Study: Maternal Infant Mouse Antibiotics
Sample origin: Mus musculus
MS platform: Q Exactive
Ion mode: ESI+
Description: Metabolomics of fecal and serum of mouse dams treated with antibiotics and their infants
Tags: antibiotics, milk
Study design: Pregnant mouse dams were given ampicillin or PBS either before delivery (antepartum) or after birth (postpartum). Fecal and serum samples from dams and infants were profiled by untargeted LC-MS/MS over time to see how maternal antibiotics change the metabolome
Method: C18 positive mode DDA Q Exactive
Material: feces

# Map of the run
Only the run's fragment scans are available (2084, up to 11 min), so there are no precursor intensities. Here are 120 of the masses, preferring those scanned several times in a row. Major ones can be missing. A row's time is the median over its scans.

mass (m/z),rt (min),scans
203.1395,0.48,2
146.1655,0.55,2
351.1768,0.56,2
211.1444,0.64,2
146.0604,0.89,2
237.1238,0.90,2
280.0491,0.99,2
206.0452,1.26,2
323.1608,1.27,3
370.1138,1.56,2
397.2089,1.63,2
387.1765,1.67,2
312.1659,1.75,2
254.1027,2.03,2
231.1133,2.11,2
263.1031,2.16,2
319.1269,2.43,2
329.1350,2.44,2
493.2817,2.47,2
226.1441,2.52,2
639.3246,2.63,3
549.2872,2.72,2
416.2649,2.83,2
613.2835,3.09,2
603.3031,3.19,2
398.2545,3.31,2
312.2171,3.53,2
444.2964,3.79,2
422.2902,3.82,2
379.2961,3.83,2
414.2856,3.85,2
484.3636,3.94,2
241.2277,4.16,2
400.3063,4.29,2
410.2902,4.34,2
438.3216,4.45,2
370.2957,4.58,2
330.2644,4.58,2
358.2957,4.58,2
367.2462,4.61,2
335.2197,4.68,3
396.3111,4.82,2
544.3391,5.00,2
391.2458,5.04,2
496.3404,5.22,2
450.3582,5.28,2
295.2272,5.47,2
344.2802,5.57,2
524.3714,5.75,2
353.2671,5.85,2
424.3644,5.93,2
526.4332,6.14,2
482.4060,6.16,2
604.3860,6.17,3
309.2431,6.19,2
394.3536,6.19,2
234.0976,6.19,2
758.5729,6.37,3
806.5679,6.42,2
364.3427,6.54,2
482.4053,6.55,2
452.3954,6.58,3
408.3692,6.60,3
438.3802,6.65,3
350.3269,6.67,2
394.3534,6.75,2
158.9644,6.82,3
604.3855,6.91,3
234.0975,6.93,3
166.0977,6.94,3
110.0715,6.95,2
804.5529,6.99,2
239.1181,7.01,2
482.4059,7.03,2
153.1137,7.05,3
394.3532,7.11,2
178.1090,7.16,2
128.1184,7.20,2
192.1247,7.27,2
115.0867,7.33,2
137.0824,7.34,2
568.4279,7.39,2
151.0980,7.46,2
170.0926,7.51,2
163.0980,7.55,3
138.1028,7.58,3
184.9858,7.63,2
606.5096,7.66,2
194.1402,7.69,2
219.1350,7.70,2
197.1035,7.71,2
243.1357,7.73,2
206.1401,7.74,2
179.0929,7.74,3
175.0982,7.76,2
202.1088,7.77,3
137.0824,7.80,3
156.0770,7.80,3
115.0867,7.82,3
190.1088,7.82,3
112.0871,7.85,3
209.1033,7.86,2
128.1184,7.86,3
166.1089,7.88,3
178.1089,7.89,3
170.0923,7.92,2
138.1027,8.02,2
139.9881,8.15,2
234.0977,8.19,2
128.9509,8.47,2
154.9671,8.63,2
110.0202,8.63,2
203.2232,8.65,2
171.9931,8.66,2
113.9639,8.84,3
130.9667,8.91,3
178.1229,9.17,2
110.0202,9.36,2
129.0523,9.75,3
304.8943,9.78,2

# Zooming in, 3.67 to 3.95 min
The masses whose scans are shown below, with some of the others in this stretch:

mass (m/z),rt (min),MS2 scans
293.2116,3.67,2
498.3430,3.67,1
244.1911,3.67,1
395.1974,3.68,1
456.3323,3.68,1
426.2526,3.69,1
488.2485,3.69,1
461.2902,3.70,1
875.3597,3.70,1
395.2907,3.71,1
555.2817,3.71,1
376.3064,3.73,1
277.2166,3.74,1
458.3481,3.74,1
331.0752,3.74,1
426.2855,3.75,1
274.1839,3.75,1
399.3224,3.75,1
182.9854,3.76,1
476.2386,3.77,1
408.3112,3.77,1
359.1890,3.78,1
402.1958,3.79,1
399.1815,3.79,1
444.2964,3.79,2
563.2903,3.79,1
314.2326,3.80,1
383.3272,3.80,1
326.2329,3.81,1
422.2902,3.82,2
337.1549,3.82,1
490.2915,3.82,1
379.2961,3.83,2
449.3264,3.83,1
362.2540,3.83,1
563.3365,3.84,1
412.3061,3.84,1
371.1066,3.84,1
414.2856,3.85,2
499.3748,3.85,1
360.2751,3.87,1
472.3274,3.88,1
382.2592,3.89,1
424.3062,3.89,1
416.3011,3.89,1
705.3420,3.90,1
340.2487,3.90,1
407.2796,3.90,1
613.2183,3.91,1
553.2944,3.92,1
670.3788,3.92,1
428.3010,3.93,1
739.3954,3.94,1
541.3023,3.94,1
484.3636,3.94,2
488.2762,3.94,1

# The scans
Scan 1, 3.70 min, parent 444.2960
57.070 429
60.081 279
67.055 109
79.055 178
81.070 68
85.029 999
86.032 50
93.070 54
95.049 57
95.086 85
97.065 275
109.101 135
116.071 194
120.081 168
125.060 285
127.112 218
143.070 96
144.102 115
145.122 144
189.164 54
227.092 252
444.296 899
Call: Likely formula C23H41NO7 ([M+H]+, ion C23H42NO7+). Estimated probability 0.77. Likely class: Fatty Acyls.
Annotated peaks: 57.070 C4H9+; 60.081 C3H10N+; 67.055 C5H7+; 79.055 C6H7+; 81.070 C6H9+; 85.029 C4H5O2+; 93.070 C7H9+; 95.049 C6H7O+; 95.086 C7H11+; 97.065 C6H9O+; 109.101 C8H13+; 116.071 C5H10NO2+; 120.081 C8H10N+; 125.060 C7H9O2+; 127.112 C8H15O+; 143.070 C7H11O3+; 144.102 C7H14NO2+; 145.122 C8H17O2+; 189.164 C14H21+; 227.092 C11H15O5+; 444.296 C23H42NO7+ (precursor)

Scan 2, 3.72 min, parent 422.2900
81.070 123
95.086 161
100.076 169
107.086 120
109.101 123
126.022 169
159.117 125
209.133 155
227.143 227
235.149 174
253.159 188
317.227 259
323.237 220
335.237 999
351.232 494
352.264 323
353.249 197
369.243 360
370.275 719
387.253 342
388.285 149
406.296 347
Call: Tentative composition C24H40NO5+.

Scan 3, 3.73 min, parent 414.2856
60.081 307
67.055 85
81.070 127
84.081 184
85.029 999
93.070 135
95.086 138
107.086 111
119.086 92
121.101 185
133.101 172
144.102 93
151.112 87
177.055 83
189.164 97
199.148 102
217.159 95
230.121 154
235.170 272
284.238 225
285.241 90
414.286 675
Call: Fragments are those of a acylcarnitine. Mass fits CAR 15:2;O2, C22H39NO6, as [M+H]+.
Annotated peaks: 60.081 C3H10N+; 67.055 C5H7+; 81.070 C6H9+; 84.081 C5H10N+; 85.029 C4H5O2+; 93.070 C7H9+; 95.086 C7H11+; 107.086 C8H11+; 119.086 C9H11+; 121.101 C9H13+; 133.101 C10H13+; 144.102 C7H14NO2+; 151.112 C10H15O+; 177.055 C10H9O3+; 189.164 C14H21+; 199.148 C15H19+; 217.159 C15H21O+; 235.170 C15H23O2+ (loss of C7H17NO4); 284.238 C20H30N+; 414.286 C22H40NO6+ (precursor)

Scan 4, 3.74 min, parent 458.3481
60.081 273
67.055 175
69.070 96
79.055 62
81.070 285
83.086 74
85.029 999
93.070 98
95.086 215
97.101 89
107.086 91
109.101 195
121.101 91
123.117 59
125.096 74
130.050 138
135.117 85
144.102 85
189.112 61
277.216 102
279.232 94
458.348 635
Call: Fragments are those of a acylcarnitine. Mass fits CAR 18:1;O2, C25H47NO6, as [M+H]+.
Annotated peaks: 60.081 C3H10N+; 67.055 C5H7+; 69.070 C5H9+; 79.055 C6H7+; 81.070 C6H9+; 83.086 C6H11+; 85.029 C4H5O2+; 93.070 C7H9+; 95.086 C7H11+; 97.101 C7H13+; 107.086 C8H11+; 109.101 C8H13+; 121.101 C9H13+; 123.117 C9H15+; 125.096 C8H13O+; 130.050 C5H8NO3+; 135.117 C10H15+; 144.102 C7H14NO2+; 189.112 C9H17O4+; 279.232 C18H31O2+ (loss of C7H17NO4); 458.348 C25H48NO6+ (precursor)

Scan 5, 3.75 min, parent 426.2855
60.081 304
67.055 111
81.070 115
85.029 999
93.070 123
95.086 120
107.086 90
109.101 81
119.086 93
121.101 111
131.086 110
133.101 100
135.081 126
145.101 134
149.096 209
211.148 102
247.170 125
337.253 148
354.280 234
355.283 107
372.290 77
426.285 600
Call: [M+H]+ of CAR 16:3;O2, C23H39NO6 (rule-based lipid annotation).
Annotated peaks: 60.081 C3H10N+; 67.055 C5H7+; 81.070 C6H9+; 85.029 C4H5O2+; 93.070 C7H9+; 95.086 C7H11+; 107.086 C8H11+; 109.101 C8H13+; 119.086 C9H11+; 121.101 C9H13+; 131.086 C10H11+; 133.101 C10H13+; 135.081 C9H11O+; 145.101 C11H13+; 149.096 C10H13O+; 211.148 C16H19+; 247.170 C16H23O2+ (loss of C7H17NO4); 426.285 C23H40NO6+ (precursor)

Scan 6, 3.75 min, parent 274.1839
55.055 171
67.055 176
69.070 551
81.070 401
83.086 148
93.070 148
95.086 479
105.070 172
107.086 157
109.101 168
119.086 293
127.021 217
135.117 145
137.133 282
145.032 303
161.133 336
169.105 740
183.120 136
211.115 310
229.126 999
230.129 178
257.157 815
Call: Ion formula C14H28NO2S+; adduct and structure open. Estimated probability 0.93.
Annotated peaks: 55.055 C4H7+; 67.055 C5H7+; 69.070 C5H9+; 81.070 C6H9+ (loss of C8H19NO2S); 83.086 C6H11+ (loss of C8H17NO2S); 93.070 C7H9+; 95.086 C7H11+ (loss of C7H17NO2S); 105.070 C8H9+; 107.086 C8H11+; 109.101 C8H13+ (loss of C6H15NO2S); 119.086 C9H11+; 127.021 C6H7OS+; 135.117 C10H15+; 137.133 C10H17+ (loss of C4H11NO2S); 145.032 C6H9O2S+ (loss of C8H19N); 161.133 C12H17+; 169.105 C10H17S+ (loss of C4H11NO2); 183.120 C11H19S+ (loss of C3H9NO2); 211.115 C12H19OS+; 229.126 C12H21O2S+ (loss of C2H7N); 257.157 C14H25O2S+ (loss of NH3)

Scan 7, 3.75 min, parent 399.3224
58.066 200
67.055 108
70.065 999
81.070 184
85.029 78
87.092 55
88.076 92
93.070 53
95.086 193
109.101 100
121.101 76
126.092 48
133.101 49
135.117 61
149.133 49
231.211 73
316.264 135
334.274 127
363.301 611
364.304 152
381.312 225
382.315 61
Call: Likely formula C22H42N2O4 ([M+H]+, ion C22H43N2O4+). Estimated probability 0.92.
Annotated peaks: 58.066 C3H8N+; 67.055 C5H7+; 70.065 C4H8N+; 81.070 C6H9+; 85.029 C4H5O2+; 87.092 C4H11N2+; 88.076 C4H10NO+; 93.070 C7H9+; 95.086 C7H11+; 109.101 C8H13+; 121.101 C9H13+; 126.092 C7H12NO+; 133.101 C10H13+; 135.117 C10H15+; 149.133 C11H17+; 316.264 C21H34NO+; 334.274 C21H36NO2+; 363.301 C22H39N2O2+ (loss of 2 H2O); 381.312 C22H41N2O3+ (loss of H2O)

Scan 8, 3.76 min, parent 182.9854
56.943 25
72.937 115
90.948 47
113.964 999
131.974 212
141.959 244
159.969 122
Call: Reads as inorganic or metal-containing ion. Estimated probability 0.80.

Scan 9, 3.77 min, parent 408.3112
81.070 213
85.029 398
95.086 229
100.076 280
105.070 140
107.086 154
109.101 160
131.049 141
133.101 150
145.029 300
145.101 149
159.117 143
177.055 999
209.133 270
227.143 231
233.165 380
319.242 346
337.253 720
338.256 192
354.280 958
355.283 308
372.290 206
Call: Tentative composition C24H42NO4+. Estimated probability 0.53.
Annotated peaks: 81.070 C6H9+; 85.029 C4H5O2+; 95.086 C7H11+; 100.076 C5H10NO+; 105.070 C8H9+; 107.086 C8H11+; 109.101 C8H13+; 131.049 C9H7O+; 133.101 C10H13+; 145.029 C9H5O2+; 145.101 C11H13+; 159.117 C12H15+; 177.055 C10H9O3+; 209.133 C16H17+; 319.242 C24H31+; 337.253 C24H33O+; 354.280 C24H36NO+ (loss of 3 H2O); 372.290 C24H38NO2+ (loss of 2 H2O)
Structure candidates, most likely first: CC(CCC(N)=O)C1CCC2C3C(O)CC4CC(O)CCC4(C)C3CC(O)C12C as [M+H]+ (0.11); Apocholic acid, CC(CCC(=O)O)C1CCC2=C3CCC4CC(O)CCC4(C)C3CC(O)C21C as [M+NH4]+ (0.08); none of these (0.81)

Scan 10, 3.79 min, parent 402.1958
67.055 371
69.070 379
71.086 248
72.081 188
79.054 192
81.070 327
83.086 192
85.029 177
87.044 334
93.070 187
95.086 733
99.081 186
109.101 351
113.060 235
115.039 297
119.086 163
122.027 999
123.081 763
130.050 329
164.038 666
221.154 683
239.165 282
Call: Ion formula C19H32NO6S+; adduct and structure open. Estimated probability 0.94. Likely class: Carboxylic acids and derivatives.
Annotated peaks: 67.055 C5H7+; 69.070 C5H9+; 71.086 C5H11+; 72.081 C4H10N+; 79.054 C6H7+; 81.070 C6H9+; 83.086 C6H11+; 85.029 C4H5O2+; 87.044 C4H7O2+; 93.070 C7H9+; 95.086 C7H11+; 99.081 C6H11O+; 109.101 C8H13+; 113.060 C6H9O2+; 115.039 C5H7O3+; 119.086 C9H11+; 122.027 C3H8NO2S+; 123.081 C8H11O+; 130.050 C5H8NO3+; 164.038 C5H10NO3S+; 221.154 C14H21O2+ (loss of C5H11NO4S); 239.165 C14H23O3+ (loss of C5H9NO3S)

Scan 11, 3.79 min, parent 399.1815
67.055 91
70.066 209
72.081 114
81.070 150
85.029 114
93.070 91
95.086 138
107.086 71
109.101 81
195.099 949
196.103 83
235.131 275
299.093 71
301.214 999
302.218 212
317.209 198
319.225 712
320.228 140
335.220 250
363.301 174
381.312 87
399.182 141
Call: Losses from the precursor: SO3 to 319.225. Low-mass fragments fit 109.101 C8H13+, 107.086 C8H11+, 95.086 C7H11+, 93.070 C7H9+, 85.029 C4H5O2+, 81.070 C6H9+, 72.081 C4H10N+, 70.066 C4H8N+, 67.055 C5H7+. No confident formula. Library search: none.

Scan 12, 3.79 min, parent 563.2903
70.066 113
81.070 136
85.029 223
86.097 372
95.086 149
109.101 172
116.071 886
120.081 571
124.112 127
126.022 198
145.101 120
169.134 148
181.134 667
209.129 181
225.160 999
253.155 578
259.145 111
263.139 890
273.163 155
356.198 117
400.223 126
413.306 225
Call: Likely formula C28H42N4O6S ([M+H]+, ion C28H43N4O6S+). A better scan would help confirm this. Estimated probability 0.80.
Annotated peaks: 70.066 C4H8N+; 81.070 C6H9+; 85.029 C4H5O2+; 86.097 C5H12N+; 95.086 C7H11+; 109.101 C8H13+; 116.071 C5H10NO2+; 120.081 C8H10N+; 124.112 C8H14N+; 126.022 C2H8NO3S+; 145.101 C11H13+; 169.134 C9H17N2O+; 181.134 C10H17N2O+; 209.129 C11H17N2O2+; 225.160 C12H21N2O2+; 253.155 C13H21N2O3+; 259.145 C15H19N2O2+; 263.139 C14H19N2O3+; 356.198 C20H26N3O3+; 400.223 C22H30N3O4+ (loss of C6H13NO2S)

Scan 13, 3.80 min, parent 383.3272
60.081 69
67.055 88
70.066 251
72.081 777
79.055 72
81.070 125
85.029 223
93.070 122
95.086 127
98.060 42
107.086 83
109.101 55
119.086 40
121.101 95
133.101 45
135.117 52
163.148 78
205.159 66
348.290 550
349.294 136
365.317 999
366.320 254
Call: Likely formula C22H42N2O3 ([M+H]+, ion C22H43N2O3+). Estimated probability 0.96.
Annotated peaks: 60.081 C3H10N+; 67.055 C5H7+; 70.066 C4H8N+; 72.081 C4H10N+; 79.055 C6H7+; 81.070 C6H9+; 85.029 C4H5O2+; 93.070 C7H9+; 95.086 C7H11+; 98.060 C5H8NO+; 107.086 C8H11+; 109.101 C8H13+; 119.086 C9H11+; 121.101 C9H13+; 133.101 C10H13+; 135.117 C10H15+; 163.148 C12H19+; 205.159 C14H21O+; 348.290 C22H38NO2+ (loss of H2O + NH3); 365.317 C22H41N2O2+ (loss of H2O)

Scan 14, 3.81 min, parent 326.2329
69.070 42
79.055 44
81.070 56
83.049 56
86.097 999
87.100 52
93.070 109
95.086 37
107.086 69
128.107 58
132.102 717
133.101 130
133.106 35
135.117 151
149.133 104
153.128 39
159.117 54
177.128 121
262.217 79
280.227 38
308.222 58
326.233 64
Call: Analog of 3-hydroxylauroyl leucine (CCCCCCCCCC(O)CC(=O)NC(CC(C)C)C(=O)O); mass difference -4.0313, -H4. So [M+H]+ of C18H31NO4. Probably four fewer hydrogens (two more double bonds or rings); the site is not known. The scaffold is a hypothesis.
Annotated peaks: 69.070 C5H9+; 79.055 C6H7+; 81.070 C6H9+; 86.097 C5H12N+; 93.070 C7H9+; 95.086 C7H11+; 107.086 C8H11+; 132.102 C6H14NO2+ (loss of C12H18O2); 159.117 C12H15+; 177.128 C12H17O+ (loss of C6H15NO3); 262.217 C17H28NO+ (loss of CH2O2 + H2O); 280.227 C17H30NO2+ (loss of CH2O2); 308.222 C18H30NO3+ (loss of H2O); 326.233 C18H32NO4+ (precursor)

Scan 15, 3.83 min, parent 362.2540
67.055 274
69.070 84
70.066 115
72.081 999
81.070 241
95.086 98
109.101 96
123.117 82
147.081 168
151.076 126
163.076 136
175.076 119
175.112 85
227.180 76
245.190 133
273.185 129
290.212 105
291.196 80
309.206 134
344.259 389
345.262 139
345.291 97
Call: Tentative composition C18H36NO6+. Estimated probability 0.53.
Annotated peaks: 67.055 C5H7+; 69.070 C5H9+; 81.070 C6H9+; 95.086 C7H11+; 109.101 C8H13+; 123.117 C9H15+; 147.081 C10H11O+; 151.076 C9H11O2+; 163.076 C10H11O2+; 175.076 C11H11O2+; 175.112 C12H15O+; 227.180 C17H23+; 245.190 C17H25O+; 273.185 C18H25O2+; 290.212 C18H28NO2+; 291.196 C18H27O3+; 309.206 C18H29O4+ (loss of 2 H2O + NH3)

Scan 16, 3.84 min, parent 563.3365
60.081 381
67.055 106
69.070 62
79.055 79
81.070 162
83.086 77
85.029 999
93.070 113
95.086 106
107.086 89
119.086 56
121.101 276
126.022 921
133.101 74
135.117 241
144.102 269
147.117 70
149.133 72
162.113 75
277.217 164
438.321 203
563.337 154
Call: Likely formula C27H50N2O8S ([M+H]+, ion C27H51N2O8S+). Estimated probability 0.95.
Annotated peaks: 60.081 C3H10N+; 67.055 C5H7+; 69.070 C5H9+; 79.055 C6H7+; 81.070 C6H9+; 83.086 C6H11+; 85.029 C4H5O2+; 93.070 C7H9+; 95.086 C7H11+; 107.086 C8H11+; 119.086 C9H11+; 121.101 C9H13+; 126.022 C2H8NO3S+; 133.101 C10H13+; 135.117 C10H15+; 144.102 C7H14NO2+; 147.117 C11H15+; 149.133 C11H17+; 162.113 C7H16NO3+; 277.217 C18H29O2+; 438.321 C25H44NO5+ (loss of C2H7NO3S); 563.337 C27H51N2O8S+ (precursor)
Structure candidates for C27H50N2O8S [M+H]+, most likely first: C[N+](C)(C)CC(CC(=O)[O-])OC(=O)CCCCCCCC=CCCCCCCCC(=O)NCCS(=O)(=O)O (in silico) (0.19); none of these (0.81)

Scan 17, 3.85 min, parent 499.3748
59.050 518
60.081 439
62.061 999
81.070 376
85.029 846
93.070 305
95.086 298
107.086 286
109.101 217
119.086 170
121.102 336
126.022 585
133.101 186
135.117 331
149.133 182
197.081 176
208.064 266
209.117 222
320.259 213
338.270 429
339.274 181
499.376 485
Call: Tentative composition C27H51N2O6+. This ion alone may not settle the call. Estimated probability 0.54.
Annotated peaks: 59.050 C3H7O+; 60.081 C3H10N+; 62.061 C2H8NO+; 81.070 C6H9+; 85.029 C4H5O2+; 93.070 C7H9+; 95.086 C7H11+; 107.086 C8H11+; 109.101 C8H13+; 119.086 C9H11+; 121.102 C9H13+; 133.101 C10H13+; 135.117 C10H15+; 149.133 C11H17+; 197.081 C10H13O4+; 209.117 C12H17O3+; 320.259 C20H34NO2+ (loss of C7H17NO4); 338.270 C20H36NO3+ (loss of C7H15NO3); 499.376 C27H51N2O6+ (precursor)

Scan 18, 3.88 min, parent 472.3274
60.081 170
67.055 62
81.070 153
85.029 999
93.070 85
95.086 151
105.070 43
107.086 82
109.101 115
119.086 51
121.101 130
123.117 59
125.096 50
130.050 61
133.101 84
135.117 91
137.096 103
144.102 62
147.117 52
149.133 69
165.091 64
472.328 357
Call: Likely formula C25H45NO7 ([M+H]+, ion C25H46NO7+). Estimated probability 0.93. Likely class: Fatty Acyls.
Annotated peaks: 60.081 C3H10N+; 67.055 C5H7+; 81.070 C6H9+; 85.029 C4H5O2+; 93.070 C7H9+; 95.086 C7H11+; 105.070 C8H9+; 107.086 C8H11+; 109.101 C8H13+; 119.086 C9H11+; 121.101 C9H13+; 123.117 C9H15+; 125.096 C8H13O+; 130.050 C5H8NO3+; 133.101 C10H13+; 135.117 C10H15+; 137.096 C9H13O+; 144.102 C7H14NO2+; 147.117 C11H15+; 149.133 C11H17+; 165.091 C10H13O2+; 472.328 C25H46NO7+ (precursor)

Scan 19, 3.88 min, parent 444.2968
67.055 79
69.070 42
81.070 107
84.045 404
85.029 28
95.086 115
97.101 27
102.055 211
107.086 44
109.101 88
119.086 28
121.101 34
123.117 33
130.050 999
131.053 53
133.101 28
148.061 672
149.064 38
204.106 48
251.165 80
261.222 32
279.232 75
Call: Tentatively 2-(17-carboxyheptadecanoylamino)pentanedioic acid, O=C(O)CCCCCCCCCCCCCCCCC(=O)NC(CCC(=O)O)C(=O)O or a related isomer (C23H41NO7, [M+H]+). Estimated probability 0.52.
Annotated peaks: 67.055 C5H7+; 69.070 C5H9+; 81.070 C6H9+; 84.045 C4H6NO+; 95.086 C7H11+; 102.055 C4H8NO2+; 107.086 C8H11+; 109.101 C8H13+; 130.050 C5H8NO3+; 148.061 C5H10NO4+; 251.165 C15H23O3+ (loss of C8H19NO4); 279.232 C18H31O2+ (loss of C5H11NO5)
Structure candidates for C23H41NO7 [M+H]+, most likely first: 2-(17-carboxyheptadecanoylamino)pentanedioic acid, O=C(O)CCCCCCCCCCCCCCCCC(=O)NC(CCC(=O)O)C(=O)O (0.17); O=C(O)CCC(NC(=O)CCCCCCCC1OC1CCCCCCCCO)C(=O)O (in silico) (0.05); CCCCCCC(O)CC1OC1CCCCCCCC(=O)NC(CCC(=O)O)C(=O)O (in silico) (0.04); none of these (0.74)

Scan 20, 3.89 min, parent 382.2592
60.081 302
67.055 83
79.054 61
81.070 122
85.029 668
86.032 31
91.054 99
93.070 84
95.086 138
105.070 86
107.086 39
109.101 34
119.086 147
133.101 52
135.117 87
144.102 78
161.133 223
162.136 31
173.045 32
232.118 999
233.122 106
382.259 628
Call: [M+H]+ of CAR 14:3;O, C21H35NO5 (rule-based lipid annotation).
Annotated peaks: 60.081 C3H10N+; 67.055 C5H7+; 79.054 C6H7+; 81.070 C6H9+; 85.029 C4H5O2+; 91.054 C7H7+; 93.070 C7H9+; 95.086 C7H11+; 105.070 C8H9+; 119.086 C9H11+; 133.101 C10H13+; 135.117 C10H15+; 144.102 C7H14NO2+; 161.133 C12H17+; 232.118 C10H18NO5+ (loss of C11H18); 382.259 C21H36NO5+ (precursor)

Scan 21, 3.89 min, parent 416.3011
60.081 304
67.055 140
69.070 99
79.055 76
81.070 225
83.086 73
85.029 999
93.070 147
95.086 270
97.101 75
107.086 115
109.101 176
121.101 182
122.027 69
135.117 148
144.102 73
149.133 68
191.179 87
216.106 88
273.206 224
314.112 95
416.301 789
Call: [M+H]+ of CAR 15:1;O2, C22H41NO6 (rule-based lipid annotation).
Annotated peaks: 60.081 C3H10N+; 67.055 C5H7+; 69.070 C5H9+; 79.055 C6H7+; 81.070 C6H9+; 83.086 C6H11+; 85.029 C4H5O2+; 93.070 C7H9+; 95.086 C7H11+; 97.101 C7H13+; 107.086 C8H11+; 109.101 C8H13+; 121.101 C9H13+; 135.117 C10H15+; 144.102 C7H14NO2+; 149.133 C11H17+; 191.179 C14H23+; 273.206 C15H29O4+ (loss of C7H13NO2); 416.301 C22H42NO6+ (precursor)

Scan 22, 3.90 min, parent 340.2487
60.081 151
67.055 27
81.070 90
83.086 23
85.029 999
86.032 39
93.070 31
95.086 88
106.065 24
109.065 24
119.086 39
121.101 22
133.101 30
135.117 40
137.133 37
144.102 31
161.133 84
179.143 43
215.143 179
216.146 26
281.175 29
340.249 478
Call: acylcarnitine; CAR 12:2; C19H33NO4; [M+H]+.
Annotated peaks: 60.081 C3H10N+; 81.070 C6H9+; 85.029 C4H5O2+; 95.086 C7H11+; 161.133 C12H17+ (loss of C7H17NO4); 179.143 C12H19O+ (loss of C7H15NO3); 340.249 C19H34NO4+ (precursor)

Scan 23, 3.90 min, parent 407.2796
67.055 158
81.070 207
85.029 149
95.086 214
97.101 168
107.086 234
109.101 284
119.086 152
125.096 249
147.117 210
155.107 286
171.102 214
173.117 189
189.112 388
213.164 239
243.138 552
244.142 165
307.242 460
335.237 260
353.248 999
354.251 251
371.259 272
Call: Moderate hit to 3-alpha-7-beta-12-keto, CC(CCC(=O)O)C1CCC2C3C(O)CC4CC(O)CCC4(C)C3CC(=O)C12C; C24H38O5 as [M+H]+. The formula is firmer than the structure. Compound class: Steroids and steroid derivatives.
Annotated peaks: 81.070 C6H9+; 95.086 C7H11+; 107.086 C8H11+; 109.101 C8H13+; 119.086 C9H11+; 147.117 C11H15+; 213.164 C16H21+ (loss of C8H18O5); 307.242 C23H31+; 335.237 C24H31O+; 353.248 C24H33O2+ (loss of 3 H2O); 371.259 C24H35O3+ (loss of 2 H2O)

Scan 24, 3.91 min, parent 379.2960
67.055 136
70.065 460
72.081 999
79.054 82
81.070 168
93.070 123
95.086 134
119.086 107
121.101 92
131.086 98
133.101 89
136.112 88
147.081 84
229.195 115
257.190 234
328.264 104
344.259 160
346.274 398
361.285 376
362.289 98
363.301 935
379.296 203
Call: Tentative composition C22H39N2O3+. Estimated probability 0.89.
Annotated peaks: 67.055 C5H7+; 70.065 C4H8N+; 72.081 C4H10N+; 79.054 C6H7+; 81.070 C6H9+; 93.070 C7H9+; 95.086 C7H11+; 119.086 C9H11+; 121.101 C9H13+; 131.086 C10H11+; 133.101 C10H13+; 136.112 C9H14N+; 147.081 C10H11O+; 229.195 C17H25+ (loss of C5H14N2O3); 344.259 C22H34NO2+ (loss of H2O + NH3); 361.285 C22H37N2O2+ (loss of H2O); 379.296 C22H39N2O3+ (precursor)

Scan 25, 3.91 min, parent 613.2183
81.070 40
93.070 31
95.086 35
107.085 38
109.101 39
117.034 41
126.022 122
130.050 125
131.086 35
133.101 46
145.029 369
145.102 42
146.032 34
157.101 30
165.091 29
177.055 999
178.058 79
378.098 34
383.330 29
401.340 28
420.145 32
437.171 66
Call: Low-mass fragments fit 130.050 C5H8NO3+. Formula candidates: C26H37N4O11S+, score 0.11. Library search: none.

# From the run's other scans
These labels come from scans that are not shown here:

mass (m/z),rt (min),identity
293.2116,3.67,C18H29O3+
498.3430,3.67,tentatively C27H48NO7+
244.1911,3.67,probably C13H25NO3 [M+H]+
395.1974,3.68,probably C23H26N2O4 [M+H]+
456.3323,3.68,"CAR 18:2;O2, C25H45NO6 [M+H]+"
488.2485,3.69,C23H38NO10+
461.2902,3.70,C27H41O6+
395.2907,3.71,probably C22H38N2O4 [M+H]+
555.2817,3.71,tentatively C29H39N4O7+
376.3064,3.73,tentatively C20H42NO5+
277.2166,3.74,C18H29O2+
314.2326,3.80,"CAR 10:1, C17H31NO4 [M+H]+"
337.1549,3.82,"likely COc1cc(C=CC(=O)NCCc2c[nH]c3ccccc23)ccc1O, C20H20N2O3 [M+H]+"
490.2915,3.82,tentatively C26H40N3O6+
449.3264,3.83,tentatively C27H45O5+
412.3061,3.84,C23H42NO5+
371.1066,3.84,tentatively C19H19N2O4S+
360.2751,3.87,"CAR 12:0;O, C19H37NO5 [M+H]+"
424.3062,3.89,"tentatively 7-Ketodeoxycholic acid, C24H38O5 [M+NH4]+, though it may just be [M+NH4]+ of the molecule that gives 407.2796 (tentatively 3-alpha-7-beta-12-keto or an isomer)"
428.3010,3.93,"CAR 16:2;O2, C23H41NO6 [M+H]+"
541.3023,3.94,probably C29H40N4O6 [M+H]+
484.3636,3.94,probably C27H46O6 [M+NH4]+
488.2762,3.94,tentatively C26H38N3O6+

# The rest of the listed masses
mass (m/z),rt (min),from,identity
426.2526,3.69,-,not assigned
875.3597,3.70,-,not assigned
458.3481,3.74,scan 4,"CAR 18:1;O2, C25H47NO6 [M+H]+"
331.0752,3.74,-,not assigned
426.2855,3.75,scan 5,"CAR 16:3;O2, C23H39NO6 [M+H]+"
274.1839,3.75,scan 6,C14H28NO2S+
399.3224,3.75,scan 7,probably C22H42N2O4 [M+H]+
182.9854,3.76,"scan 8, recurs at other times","probably an inorganic or metal-containing ion (perhaps background, or a peak's tail)"
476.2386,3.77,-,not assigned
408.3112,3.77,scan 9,tentatively C24H42NO4+
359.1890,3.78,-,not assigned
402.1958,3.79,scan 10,C19H32NO6S+
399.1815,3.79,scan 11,not assigned
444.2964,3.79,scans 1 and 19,"tentatively 2-(17-carboxyheptadecanoylamino)pentanedioic acid or an isomer, C23H41NO7 [M+H]+"
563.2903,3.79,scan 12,probably C28H42N4O6S [M+H]+
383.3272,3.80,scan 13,probably C22H42N2O3 [M+H]+
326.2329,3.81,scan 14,probably C18H31NO4 [M+H]+
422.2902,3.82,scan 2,tentatively C24H40NO5+
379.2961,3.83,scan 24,tentatively C22H39N2O3+
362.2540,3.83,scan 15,tentatively C18H36NO6+
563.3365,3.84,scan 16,probably C27H50N2O8S [M+H]+
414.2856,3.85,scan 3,"CAR 15:2;O2, C22H39NO6 [M+H]+"
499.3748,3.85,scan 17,tentatively C27H51N2O6+
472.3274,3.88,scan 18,probably C25H45NO7 [M+H]+
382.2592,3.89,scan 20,"CAR 14:3;O, C21H35NO5 [M+H]+"
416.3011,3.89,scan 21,"CAR 15:1;O2, C22H41NO6 [M+H]+"
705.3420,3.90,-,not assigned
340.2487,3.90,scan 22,"CAR 12:2, C19H33NO4 [M+H]+"
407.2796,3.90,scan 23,"tentatively 3-alpha-7-beta-12-keto or an isomer, C24H38O5 [M+H]+"
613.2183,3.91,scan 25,not assigned
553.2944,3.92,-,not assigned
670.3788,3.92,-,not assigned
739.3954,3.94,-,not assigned